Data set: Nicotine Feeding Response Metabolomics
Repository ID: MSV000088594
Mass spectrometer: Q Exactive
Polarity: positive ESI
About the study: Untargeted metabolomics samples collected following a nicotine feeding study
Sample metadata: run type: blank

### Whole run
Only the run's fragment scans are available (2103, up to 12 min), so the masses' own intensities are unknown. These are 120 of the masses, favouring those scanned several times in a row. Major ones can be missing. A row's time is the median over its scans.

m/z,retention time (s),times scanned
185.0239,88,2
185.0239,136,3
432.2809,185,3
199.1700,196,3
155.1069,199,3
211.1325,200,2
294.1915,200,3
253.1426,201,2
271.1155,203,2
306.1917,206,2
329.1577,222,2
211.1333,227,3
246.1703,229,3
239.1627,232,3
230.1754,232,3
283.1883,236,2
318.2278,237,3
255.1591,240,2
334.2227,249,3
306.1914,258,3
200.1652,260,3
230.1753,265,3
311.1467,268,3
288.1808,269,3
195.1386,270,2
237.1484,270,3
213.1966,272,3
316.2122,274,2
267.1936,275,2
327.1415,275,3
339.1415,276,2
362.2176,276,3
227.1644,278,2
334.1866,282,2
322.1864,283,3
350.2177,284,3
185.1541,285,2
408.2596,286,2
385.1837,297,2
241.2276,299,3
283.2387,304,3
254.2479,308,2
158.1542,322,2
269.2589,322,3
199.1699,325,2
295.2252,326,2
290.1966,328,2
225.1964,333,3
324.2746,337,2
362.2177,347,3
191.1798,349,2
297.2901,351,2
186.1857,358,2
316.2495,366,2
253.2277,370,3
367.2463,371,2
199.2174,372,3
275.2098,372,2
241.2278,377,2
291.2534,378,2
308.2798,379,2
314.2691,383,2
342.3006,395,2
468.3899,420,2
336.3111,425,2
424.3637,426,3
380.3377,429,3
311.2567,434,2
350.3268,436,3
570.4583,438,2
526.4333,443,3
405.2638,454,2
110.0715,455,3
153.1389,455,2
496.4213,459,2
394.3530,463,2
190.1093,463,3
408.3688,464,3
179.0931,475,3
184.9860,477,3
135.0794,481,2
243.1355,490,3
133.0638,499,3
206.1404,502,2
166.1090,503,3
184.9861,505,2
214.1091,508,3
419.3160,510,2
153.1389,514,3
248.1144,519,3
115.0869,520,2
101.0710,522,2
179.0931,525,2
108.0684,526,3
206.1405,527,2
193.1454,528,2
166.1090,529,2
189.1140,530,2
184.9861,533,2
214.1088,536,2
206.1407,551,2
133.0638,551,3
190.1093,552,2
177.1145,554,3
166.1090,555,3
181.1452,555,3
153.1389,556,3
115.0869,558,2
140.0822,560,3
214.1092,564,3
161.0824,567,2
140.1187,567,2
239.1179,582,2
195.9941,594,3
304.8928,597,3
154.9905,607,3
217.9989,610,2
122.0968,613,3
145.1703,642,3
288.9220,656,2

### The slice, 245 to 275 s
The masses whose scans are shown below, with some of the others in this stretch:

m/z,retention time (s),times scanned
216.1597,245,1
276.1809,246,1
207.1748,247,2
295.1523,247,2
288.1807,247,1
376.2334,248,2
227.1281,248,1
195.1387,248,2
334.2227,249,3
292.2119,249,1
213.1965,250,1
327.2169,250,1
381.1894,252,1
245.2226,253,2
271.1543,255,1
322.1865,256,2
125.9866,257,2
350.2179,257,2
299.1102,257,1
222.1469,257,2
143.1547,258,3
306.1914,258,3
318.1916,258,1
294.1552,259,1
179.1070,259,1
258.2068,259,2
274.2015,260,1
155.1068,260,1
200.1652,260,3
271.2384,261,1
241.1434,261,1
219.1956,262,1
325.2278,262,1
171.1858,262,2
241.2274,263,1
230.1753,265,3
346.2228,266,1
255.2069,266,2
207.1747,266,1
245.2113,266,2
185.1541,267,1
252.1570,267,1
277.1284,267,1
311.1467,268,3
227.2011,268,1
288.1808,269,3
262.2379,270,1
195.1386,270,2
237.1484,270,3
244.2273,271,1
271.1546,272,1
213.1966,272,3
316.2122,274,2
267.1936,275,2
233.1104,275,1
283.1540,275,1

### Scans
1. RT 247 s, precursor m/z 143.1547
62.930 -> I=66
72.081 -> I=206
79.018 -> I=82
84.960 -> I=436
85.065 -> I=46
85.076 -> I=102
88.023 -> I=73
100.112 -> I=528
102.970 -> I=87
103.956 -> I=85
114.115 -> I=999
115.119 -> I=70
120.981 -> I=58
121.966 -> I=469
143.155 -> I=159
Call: C8H19N2+; most likely C8H18N2 as [M+H]+. No structure assigned.
Peak assignments:
m/z 72.081 C4H10N+
m/z 85.076 C4H9N2+
m/z 100.112 C6H14N+
m/z 143.155 C8H19N2+ precursor

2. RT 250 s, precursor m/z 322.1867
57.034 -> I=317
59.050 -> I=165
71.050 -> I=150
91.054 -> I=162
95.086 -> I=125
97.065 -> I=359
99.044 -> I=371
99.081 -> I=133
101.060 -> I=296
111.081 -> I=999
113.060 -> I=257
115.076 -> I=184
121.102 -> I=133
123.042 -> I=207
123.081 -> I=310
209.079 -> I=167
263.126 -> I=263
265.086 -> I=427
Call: C14H28NO7+; most likely C14H24O7 as [M+NH4]+. No structure assigned.
Peak assignments:
m/z 57.034 C3H5O+
m/z 59.050 C3H7O+
m/z 71.050 C4H7O+
m/z 91.054 C7H7+
m/z 95.086 C7H11+
m/z 97.065 C6H9O+
m/z 99.044 C5H7O2+
m/z 99.081 C6H11O+
m/z 101.060 C5H9O2+
m/z 111.081 C7H11O+
m/z 113.060 C6H9O2+
m/z 115.076 C6H11O2+
m/z 121.102 C9H13+
m/z 123.081 C8H11O+

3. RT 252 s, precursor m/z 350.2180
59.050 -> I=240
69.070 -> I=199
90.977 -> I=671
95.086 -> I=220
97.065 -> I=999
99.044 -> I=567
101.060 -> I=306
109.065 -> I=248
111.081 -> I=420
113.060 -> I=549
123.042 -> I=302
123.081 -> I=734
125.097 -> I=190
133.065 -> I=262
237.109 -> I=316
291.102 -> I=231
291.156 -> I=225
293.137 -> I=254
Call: Best ion formula, uncertain: C16H32NO7+. A better scan would help confirm this.
Peak assignments:
m/z 59.050 C3H7O+
m/z 69.070 C5H9+
m/z 95.086 C7H11+
m/z 97.065 C6H9O+
m/z 99.044 C5H7O2+
m/z 101.060 C5H9O2+
m/z 109.065 C7H9O+
m/z 111.081 C7H11O+
m/z 113.060 C6H9O2+
m/z 123.081 C8H11O+
m/z 125.097 C8H13O+
m/z 133.065 C9H9O+

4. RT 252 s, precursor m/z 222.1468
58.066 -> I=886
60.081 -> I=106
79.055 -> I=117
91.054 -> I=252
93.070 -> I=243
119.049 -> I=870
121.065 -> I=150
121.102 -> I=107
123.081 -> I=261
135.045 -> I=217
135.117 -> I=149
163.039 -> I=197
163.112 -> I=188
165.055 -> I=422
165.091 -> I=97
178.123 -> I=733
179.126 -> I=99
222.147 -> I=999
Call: Ion formula C11H21NNaO2+; adduct and structure open. Another ion of the same compound would help confirm this.

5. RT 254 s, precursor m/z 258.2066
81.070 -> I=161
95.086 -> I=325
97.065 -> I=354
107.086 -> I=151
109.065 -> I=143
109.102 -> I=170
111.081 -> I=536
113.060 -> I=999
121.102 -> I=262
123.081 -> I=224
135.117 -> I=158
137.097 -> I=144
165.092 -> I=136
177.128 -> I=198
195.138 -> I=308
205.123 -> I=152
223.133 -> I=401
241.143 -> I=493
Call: C14H28NO3+; most likely C14H24O3 as [M+NH4]+. No structure assigned.
Peak assignments:
m/z 81.070 C6H9+
m/z 95.086 C7H11+
m/z 97.065 C6H9O+
m/z 107.086 C8H11+
m/z 109.065 C7H9O+
m/z 109.102 C8H13+
m/z 111.081 C7H11O+
m/z 113.060 C6H9O2+
m/z 121.102 C9H13+
m/z 123.081 C8H11O+
m/z 135.117 C10H15+
m/z 137.097 C9H13O+
m/z 177.128 C12H17O+
m/z 195.138 C12H19O2+

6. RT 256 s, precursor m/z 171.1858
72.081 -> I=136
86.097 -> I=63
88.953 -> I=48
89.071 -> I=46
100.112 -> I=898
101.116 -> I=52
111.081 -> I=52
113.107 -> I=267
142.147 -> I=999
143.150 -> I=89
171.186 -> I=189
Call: C10H23N2+; most likely C10H22N2 as [M+H]+. No structure assigned.
Possible structures for C10H22N2 [M+H]+ (probability):
N,N,N',N'-tetraethylethene-1,2-diamine, CCN(C=CN(CC)CC)CC 15%
other 85%
Peak assignments:
m/z 72.081 C4H10N+
m/z 86.097 C5H12N+
m/z 100.112 C6H14N+
m/z 113.107 C6H13N2+
m/z 171.186 C10H23N2+ precursor

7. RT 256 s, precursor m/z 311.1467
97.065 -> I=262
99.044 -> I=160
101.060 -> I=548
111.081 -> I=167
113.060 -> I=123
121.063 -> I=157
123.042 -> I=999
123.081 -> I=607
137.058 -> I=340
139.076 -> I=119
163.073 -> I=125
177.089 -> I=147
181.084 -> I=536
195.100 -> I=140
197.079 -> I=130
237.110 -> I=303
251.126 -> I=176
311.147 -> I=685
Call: C14H24NaO6+; most likely C14H24O6 as [M+Na]+. No structure assigned. Another ion of the same compound would help confirm this.
Peak assignments:
m/z 97.065 C6H9O+
m/z 99.044 C5H7O2+
m/z 101.060 C5H9O2+
m/z 111.081 C7H11O+
m/z 113.060 C6H9O2+
m/z 121.063 C6H10NaO+
m/z 123.042 C5H8NaO2+
m/z 123.081 C8H11O+
m/z 137.058 C6H10NaO2+
m/z 139.076 C8H11O2+
m/z 163.073 C8H12NaO2+
m/z 177.089 C9H14NaO2+
m/z 181.084 C8H14NaO3+
m/z 195.100 C9H16NaO3+
m/z 197.079 C8H14NaO4+
m/z 237.110 C11H18NaO4+
m/z 251.126 C12H20NaO4+
m/z 311.147 C14H24NaO6+ precursor

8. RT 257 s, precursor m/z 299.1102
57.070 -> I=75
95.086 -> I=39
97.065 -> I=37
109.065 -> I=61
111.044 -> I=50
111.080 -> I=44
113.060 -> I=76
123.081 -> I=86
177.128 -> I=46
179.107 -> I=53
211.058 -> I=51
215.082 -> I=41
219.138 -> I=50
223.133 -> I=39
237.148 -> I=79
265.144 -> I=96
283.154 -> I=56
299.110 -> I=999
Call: Ion formula C12H20NaO7+; adduct and structure open. Another ion of the same compound would help confirm this.
Peak assignments:
m/z 57.070 C4H9+
m/z 95.086 C7H11+
m/z 97.065 C6H9O+
m/z 109.065 C7H9O+
m/z 111.044 C6H7O2+
m/z 111.080 C7H11O+
m/z 113.060 C6H9O2+
m/z 123.081 C8H11O+
m/z 179.107 C11H15O2+
m/z 211.058 C8H12NaO5+
m/z 299.110 C12H20NaO7+ precursor

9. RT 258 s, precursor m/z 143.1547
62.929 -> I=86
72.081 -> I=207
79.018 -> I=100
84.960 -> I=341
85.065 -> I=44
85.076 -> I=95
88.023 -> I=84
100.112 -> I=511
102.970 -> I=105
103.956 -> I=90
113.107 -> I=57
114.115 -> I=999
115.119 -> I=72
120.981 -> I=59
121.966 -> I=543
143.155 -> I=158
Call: C8H19N2+; most likely C8H18N2 as [M+H]+. No structure assigned.
Peak assignments:
m/z 72.081 C4H10N+
m/z 85.076 C4H9N2+
m/z 100.112 C6H14N+
m/z 113.107 C6H13N2+
m/z 143.155 C8H19N2+ precursor

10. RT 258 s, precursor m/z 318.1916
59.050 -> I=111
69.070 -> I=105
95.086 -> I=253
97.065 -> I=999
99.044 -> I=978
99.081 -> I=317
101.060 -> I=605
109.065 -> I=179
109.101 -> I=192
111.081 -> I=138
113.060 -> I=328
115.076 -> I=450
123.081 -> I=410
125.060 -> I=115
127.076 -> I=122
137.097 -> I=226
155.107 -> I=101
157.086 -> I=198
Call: Ion formula C15H28NO6+; adduct and structure open.
Peak assignments:
m/z 59.050 C3H7O+
m/z 69.070 C5H9+
m/z 95.086 C7H11+
m/z 97.065 C6H9O+
m/z 99.044 C5H7O2+
m/z 99.081 C6H11O+
m/z 101.060 C5H9O2+
m/z 109.065 C7H9O+
m/z 109.101 C8H13+
m/z 111.081 C7H11O+
m/z 113.060 C6H9O2+
m/z 115.076 C6H11O2+
m/z 123.081 C8H11O+
m/z 125.060 C7H9O2+
m/z 127.076 C7H11O2+
m/z 137.097 C9H13O+
m/z 155.107 C9H15O2+
m/z 157.086 C8H13O3+

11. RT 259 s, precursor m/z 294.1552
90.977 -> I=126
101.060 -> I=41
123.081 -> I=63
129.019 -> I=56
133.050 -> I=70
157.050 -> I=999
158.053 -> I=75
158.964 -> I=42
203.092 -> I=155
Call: Likely Triethyl citrate, CCOC(=O)CC(O)(CC(=O)OCC)C(=O)OCC (C12H20O7, [M+NH4]+).
Possible structures for C12H20O7 [M+NH4]+ (probability):
Triethyl citrate, CCOC(=O)CC(O)(CC(=O)OCC)C(=O)OCC 86%
other 14%
Peak assignments:
m/z 101.060 C5H9O2+
m/z 123.081 C8H11O+
m/z 129.019 C5H5O4+
m/z 133.050 C5H9O4+
m/z 157.050 C7H9O4+
m/z 203.092 C9H15O5+

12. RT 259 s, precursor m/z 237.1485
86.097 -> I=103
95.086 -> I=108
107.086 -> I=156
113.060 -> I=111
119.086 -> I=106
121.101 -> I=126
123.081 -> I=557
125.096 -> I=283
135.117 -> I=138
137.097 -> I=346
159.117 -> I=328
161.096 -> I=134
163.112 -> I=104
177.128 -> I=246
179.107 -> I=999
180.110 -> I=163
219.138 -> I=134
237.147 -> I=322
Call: Precursor ion composition C14H21O3+; no structure assigned.
Peak assignments:
m/z 95.086 C7H11+
m/z 107.086 C8H11+
m/z 113.060 C6H9O2+
m/z 119.086 C9H11+
m/z 121.101 C9H13+
m/z 123.081 C8H11O+
m/z 125.096 C8H13O+
m/z 135.117 C10H15+
m/z 137.097 C9H13O+
m/z 159.117 C12H15+
m/z 161.096 C11H13O+
m/z 163.112 C11H15O+
m/z 177.128 C12H17O+
m/z 179.107 C11H15O2+
m/z 219.138 C14H19O2+
m/z 237.147 C14H21O3+ precursor

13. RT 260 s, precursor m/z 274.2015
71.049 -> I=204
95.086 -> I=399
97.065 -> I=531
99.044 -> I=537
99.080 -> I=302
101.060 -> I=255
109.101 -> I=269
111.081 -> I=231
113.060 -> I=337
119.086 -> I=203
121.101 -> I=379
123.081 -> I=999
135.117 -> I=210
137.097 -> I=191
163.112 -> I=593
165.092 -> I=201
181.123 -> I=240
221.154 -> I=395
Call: C14H28NO4+; most likely C14H24O4 as [M+NH4]+. No structure assigned.
Peak assignments:
m/z 71.049 C4H7O+
m/z 95.086 C7H11+
m/z 97.065 C6H9O+
m/z 99.044 C5H7O2+
m/z 99.080 C6H11O+
m/z 101.060 C5H9O2+
m/z 109.101 C8H13+
m/z 111.081 C7H11O+
m/z 113.060 C6H9O2+
m/z 119.086 C9H11+
m/z 121.101 C9H13+
m/z 123.081 C8H11O+
m/z 135.117 C10H15+
m/z 137.097 C9H13O+
m/z 163.112 C11H15O+
m/z 181.123 C11H17O2+
m/z 221.154 C14H21O2+

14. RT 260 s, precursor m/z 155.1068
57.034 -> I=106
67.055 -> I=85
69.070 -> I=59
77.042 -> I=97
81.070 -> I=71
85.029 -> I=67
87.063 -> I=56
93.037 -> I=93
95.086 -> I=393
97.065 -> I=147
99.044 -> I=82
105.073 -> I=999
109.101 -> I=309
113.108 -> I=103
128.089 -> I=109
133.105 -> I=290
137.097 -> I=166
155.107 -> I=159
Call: C9H15O2+; most likely C9H14O2 as [M+H]+. No structure assigned. Much of the strong signal is not assigned to this ion.

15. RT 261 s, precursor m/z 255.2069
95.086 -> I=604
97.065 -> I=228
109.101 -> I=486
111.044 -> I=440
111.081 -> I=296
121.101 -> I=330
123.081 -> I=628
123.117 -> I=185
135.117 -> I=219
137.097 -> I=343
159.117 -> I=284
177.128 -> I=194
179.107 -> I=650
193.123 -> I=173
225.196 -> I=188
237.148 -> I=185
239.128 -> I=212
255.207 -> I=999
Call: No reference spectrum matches. Candidate ion formulas, none certain: C14H27N2O2+ 0.80. If C14H27N2O2+: fragments: 225.196 C13H25N2O+, 177.128 C12H17O+, 159.117 C12H15+, 137.097 C9H13O+, 135.117 C10H15+, 123.117 C9H15+, 123.081 C8H11O+, 121.101 C9H13+, 111.081 C7H11O+, 111.044 C6H7O2+, 109.101 C8H13+, 97.065 C6H9O+, 95.086 C7H11+. Neutral losses: CH2O to 225.196.

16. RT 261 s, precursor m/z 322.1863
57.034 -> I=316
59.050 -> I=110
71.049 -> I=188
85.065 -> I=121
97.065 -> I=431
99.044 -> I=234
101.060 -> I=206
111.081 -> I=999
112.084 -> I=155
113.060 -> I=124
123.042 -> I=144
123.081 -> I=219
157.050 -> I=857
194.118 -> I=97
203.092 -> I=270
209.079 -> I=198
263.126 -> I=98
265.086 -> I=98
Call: C14H28NO7+; most likely C14H24O7 as [M+NH4]+. No structure assigned.
Peak assignments:
m/z 57.034 C3H5O+
m/z 59.050 C3H7O+
m/z 71.049 C4H7O+
m/z 85.065 C5H9O+
m/z 97.065 C6H9O+
m/z 99.044 C5H7O2+
m/z 101.060 C5H9O2+
m/z 111.081 C7H11O+
m/z 113.060 C6H9O2+
m/z 123.081 C8H11O+
m/z 157.050 C7H9O4+
m/z 194.118 C11H16NO2+
m/z 203.092 C9H15O5+

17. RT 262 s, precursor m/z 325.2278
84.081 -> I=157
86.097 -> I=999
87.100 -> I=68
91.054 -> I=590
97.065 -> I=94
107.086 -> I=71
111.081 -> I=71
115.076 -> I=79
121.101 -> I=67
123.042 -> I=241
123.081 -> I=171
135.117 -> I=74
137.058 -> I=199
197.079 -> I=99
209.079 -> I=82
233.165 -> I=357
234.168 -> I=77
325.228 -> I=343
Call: Likely Denatonium, CC[N+](CC)(CC(=O)Nc1c(C)cccc1C)Cc1ccccc1 (C21H29N2O, [M]+).
Possible structures for C21H29N2O [M]+ (probability):
Denatonium, CC[N+](CC)(CC(=O)Nc1c(C)cccc1C)Cc1ccccc1 78%
other 22%
Peak assignments:
m/z 84.081 C5H10N+
m/z 86.097 C5H12N+
m/z 91.054 C7H7+ benzyl/tropylium
m/z 97.065 C6H9O+
m/z 107.086 C8H11+ (piece *c1c(C)cccc1C)
m/z 111.081 C7H11O+
m/z 121.101 C9H13+
m/z 123.081 C8H11O+
m/z 135.117 C10H15+
m/z 233.165 C14H21N2O+
m/z 325.228 C21H29N2O+ precursor

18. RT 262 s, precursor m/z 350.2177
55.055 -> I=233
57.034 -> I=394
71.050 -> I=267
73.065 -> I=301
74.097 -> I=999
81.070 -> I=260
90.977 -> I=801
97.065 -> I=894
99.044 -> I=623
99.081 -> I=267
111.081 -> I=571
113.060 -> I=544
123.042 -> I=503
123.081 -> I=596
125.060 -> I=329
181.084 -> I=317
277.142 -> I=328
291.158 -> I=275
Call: Best ion formula, uncertain: C16H32NO7+.
Peak assignments:
m/z 55.055 C4H7+
m/z 57.034 C3H5O+
m/z 71.050 C4H7O+
m/z 73.065 C4H9O+
m/z 74.097 C4H12N+
m/z 81.070 C6H9+
m/z 97.065 C6H9O+
m/z 99.044 C5H7O2+
m/z 99.081 C6H11O+
m/z 111.081 C7H11O+
m/z 113.060 C6H9O2+
m/z 123.081 C8H11O+
m/z 125.060 C7H9O2+

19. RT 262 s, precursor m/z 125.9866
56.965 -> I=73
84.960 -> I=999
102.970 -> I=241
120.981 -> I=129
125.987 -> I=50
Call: Likely calcium adduct ion: CaC3H4NO2+.

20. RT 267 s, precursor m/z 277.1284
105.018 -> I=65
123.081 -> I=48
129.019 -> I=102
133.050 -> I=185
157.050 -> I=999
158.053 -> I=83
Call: Level 2: Triethyl citrate | C12H20O7 | [M+H]+ | C(=O)(CC(O)(CC(=O)OCC)C(=O)OCC)OCC.
Peak assignments:
m/z 105.018 C3H5O4+
m/z 129.019 C5H5O4+
m/z 133.050 C5H9O4+
m/z 157.050 C7H9O4+

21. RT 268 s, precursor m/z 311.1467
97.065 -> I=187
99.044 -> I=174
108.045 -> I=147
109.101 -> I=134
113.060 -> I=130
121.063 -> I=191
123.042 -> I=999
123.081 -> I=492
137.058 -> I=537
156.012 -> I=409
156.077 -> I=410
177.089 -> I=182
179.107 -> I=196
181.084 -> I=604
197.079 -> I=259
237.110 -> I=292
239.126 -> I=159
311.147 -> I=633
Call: Best ion formula, uncertain: C14H24NaO6+.
Peak assignments:
m/z 97.065 C6H9O+
m/z 99.044 C5H7O2+
m/z 109.101 C8H13+
m/z 113.060 C6H9O2+
m/z 121.063 C6H10NaO+
m/z 123.042 C5H8NaO2+
m/z 123.081 C8H11O+
m/z 137.058 C6H10NaO2+
m/z 177.089 C9H14NaO2+
m/z 179.107 C11H15O2+
m/z 181.084 C8H14NaO3+
m/z 197.079 C8H14NaO4+
m/z 237.110 C11H18NaO4+
m/z 239.126 C11H20NaO4+
m/z 311.147 C14H24NaO6+ precursor

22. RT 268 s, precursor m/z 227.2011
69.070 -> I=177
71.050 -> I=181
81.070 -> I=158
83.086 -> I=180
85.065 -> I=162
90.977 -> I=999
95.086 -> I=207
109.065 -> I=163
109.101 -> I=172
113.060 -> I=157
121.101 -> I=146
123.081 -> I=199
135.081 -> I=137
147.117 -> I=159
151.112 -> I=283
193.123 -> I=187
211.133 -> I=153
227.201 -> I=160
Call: C14H27O2+; most likely C14H26O2 as [M+H]+. No structure assigned.
Peak assignments:
m/z 69.070 C5H9+
m/z 71.050 C4H7O+
m/z 81.070 C6H9+
m/z 83.086 C6H11+
m/z 85.065 C5H9O+
m/z 95.086 C7H11+
m/z 109.065 C7H9O+
m/z 109.101 C8H13+
m/z 113.060 C6H9O2+
m/z 121.101 C9H13+
m/z 123.081 C8H11O+
m/z 147.117 C11H15+
m/z 227.201 C14H27O2+ precursor

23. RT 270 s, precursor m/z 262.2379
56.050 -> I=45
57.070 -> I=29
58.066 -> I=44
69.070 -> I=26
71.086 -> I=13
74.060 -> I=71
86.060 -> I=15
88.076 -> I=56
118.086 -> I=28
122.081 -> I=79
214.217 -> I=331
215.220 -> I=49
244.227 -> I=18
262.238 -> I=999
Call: Ion formula C14H32NO3+; adduct and structure open.
Peak assignments:
m/z 56.050 C3H6N+
m/z 57.070 C4H9+
m/z 58.066 C3H8N+
m/z 69.070 C5H9+
m/z 71.086 C5H11+
m/z 74.060 C3H8NO+
m/z 86.060 C4H8NO+
m/z 88.076 C4H10NO+
m/z 118.086 C5H12NO2+
m/z 122.081 C4H12NO3+
m/z 214.217 C13H28NO+
m/z 244.227 C14H30NO2+
m/z 262.238 C14H32NO3+ precursor

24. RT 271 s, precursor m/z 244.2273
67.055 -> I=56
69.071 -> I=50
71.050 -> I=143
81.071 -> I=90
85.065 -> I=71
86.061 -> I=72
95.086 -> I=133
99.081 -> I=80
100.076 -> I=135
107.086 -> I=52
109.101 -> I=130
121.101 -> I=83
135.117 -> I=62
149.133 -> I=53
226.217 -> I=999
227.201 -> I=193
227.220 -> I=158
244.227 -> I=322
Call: Comes out with scan 22, and the two masses fit one molecule, C14H26O2, as [M+H]+ there and [M+NH4]+ here. That would make the ion C14H30NO2+.
Peak assignments:
m/z 67.055 C5H7+
m/z 69.071 C5H9+
m/z 71.050 C4H7O+
m/z 81.071 C6H9+
m/z 85.065 C5H9O+
m/z 95.086 C7H11+
m/z 99.081 C6H11O+
m/z 107.086 C8H11+
m/z 109.101 C8H13+
m/z 121.101 C9H13+
m/z 149.133 C11H17+
m/z 226.217 C14H28NO+
m/z 227.201 C14H27O2+
m/z 244.227 C14H30NO2+ precursor

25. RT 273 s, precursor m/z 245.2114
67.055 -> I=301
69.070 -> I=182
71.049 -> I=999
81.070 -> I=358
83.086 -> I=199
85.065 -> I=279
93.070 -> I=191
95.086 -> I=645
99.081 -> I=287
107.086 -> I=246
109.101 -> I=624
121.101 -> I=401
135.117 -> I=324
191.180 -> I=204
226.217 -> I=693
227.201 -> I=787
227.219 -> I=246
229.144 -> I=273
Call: C14H29O3+; most likely C14H28O3 as [M+H]+. No structure assigned.
Peak assignments:
m/z 67.055 C5H7+
m/z 69.070 C5H9+
m/z 71.049 C4H7O+
m/z 81.070 C6H9+
m/z 83.086 C6H11+
m/z 85.065 C5H9O+
m/z 93.070 C7H9+
m/z 95.086 C7H11+
m/z 99.081 C6H11O+
m/z 107.086 C8H11+
m/z 109.101 C8H13+
m/z 121.101 C9H13+
m/z 191.180 C14H23+
m/z 227.201 C14H27O2+

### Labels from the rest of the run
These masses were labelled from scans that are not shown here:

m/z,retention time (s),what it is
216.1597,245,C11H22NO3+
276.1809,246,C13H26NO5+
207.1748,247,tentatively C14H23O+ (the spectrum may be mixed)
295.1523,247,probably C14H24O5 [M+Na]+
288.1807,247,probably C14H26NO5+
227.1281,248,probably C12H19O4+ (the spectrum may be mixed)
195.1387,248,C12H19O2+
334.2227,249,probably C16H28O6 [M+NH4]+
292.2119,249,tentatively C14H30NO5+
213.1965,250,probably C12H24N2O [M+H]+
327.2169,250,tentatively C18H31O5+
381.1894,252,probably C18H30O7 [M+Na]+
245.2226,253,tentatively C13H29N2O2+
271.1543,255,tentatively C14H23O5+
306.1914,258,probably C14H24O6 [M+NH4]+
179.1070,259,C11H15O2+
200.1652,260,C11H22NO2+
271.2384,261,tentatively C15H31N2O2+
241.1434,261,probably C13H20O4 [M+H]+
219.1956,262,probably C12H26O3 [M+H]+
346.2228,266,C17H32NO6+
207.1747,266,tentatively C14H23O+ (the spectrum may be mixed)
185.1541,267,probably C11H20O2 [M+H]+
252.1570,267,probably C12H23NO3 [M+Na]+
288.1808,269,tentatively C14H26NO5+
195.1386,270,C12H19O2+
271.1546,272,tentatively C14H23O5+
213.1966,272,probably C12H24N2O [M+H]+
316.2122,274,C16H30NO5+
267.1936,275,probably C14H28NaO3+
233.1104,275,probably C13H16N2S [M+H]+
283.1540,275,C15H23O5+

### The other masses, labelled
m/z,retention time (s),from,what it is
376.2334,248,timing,probably [M+NH4]+ of the molecule that gives 381.1894 (C18H30O7)
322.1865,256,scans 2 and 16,probably C14H24O7 [M+NH4]+
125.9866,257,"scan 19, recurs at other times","probably a calcium adduct ion (perhaps background, or a peak's tail)"
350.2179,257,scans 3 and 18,tentatively C16H32NO7+
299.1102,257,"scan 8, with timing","probably [M+Na]+ of the molecule that gives 294.1552 (likely Triethyl citrate), usually a lab contaminant"
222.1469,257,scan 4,probably C11H21NNaO2+
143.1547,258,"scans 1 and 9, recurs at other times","probably C8H18N2 [M+H]+ (perhaps background, or a peak's tail)"
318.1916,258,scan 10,C15H28NO6+
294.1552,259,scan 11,"likely Triethyl citrate, C12H20O7 [M+NH4]+, usually a lab contaminant"
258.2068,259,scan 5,probably C14H24O3 [M+NH4]+
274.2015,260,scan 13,probably C14H24O4 [M+NH4]+
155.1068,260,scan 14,probably C9H14O2 [M+H]+ (the spectrum may be mixed)
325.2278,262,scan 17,"likely Denatonium, C21H29N2O [M]+, usually a lab contaminant"
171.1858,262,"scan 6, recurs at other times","probably C10H22N2 [M+H]+ (perhaps background, or a peak's tail)"
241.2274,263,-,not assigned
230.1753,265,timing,probably [M+H]+ of the molecule that gives 252.1570 (C12H23NO3)
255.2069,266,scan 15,not assigned
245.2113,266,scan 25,probably C14H28O3 [M+H]+
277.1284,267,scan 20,"putatively Triethyl citrate, C12H20O7 [M+H]+, usually a lab contaminant"
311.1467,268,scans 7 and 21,probably C14H24O6 [M+Na]+
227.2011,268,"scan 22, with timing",probably [M+H-H2O]+ of the molecule that gives 245.2113 (C14H28O3)
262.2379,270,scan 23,C14H32NO3+
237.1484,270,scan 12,C14H21O3+
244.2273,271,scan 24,C14H30NO2+

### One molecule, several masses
- At 252 s, 2 masses probably come from one molecule, C18H30O7: 381.1894 [M+Na]+ and 376.2334 [M+NH4]+.
- At 259 s, 2 masses probably come from one molecule, likely Triethyl citrate (C12H20O7), usually a lab contaminant: 294.1552 [M+NH4]+ and 299.1102 [M+Na]+.
- At 266 s, 2 masses probably come from one molecule, C14H28O3: 245.2113 [M+H]+ and 227.2011 [M+H-H2O]+.
- At 267 s, 2 masses probably come from one molecule, C12H23NO3: 252.1570 [M+Na]+ and 230.1753 [M+H]+.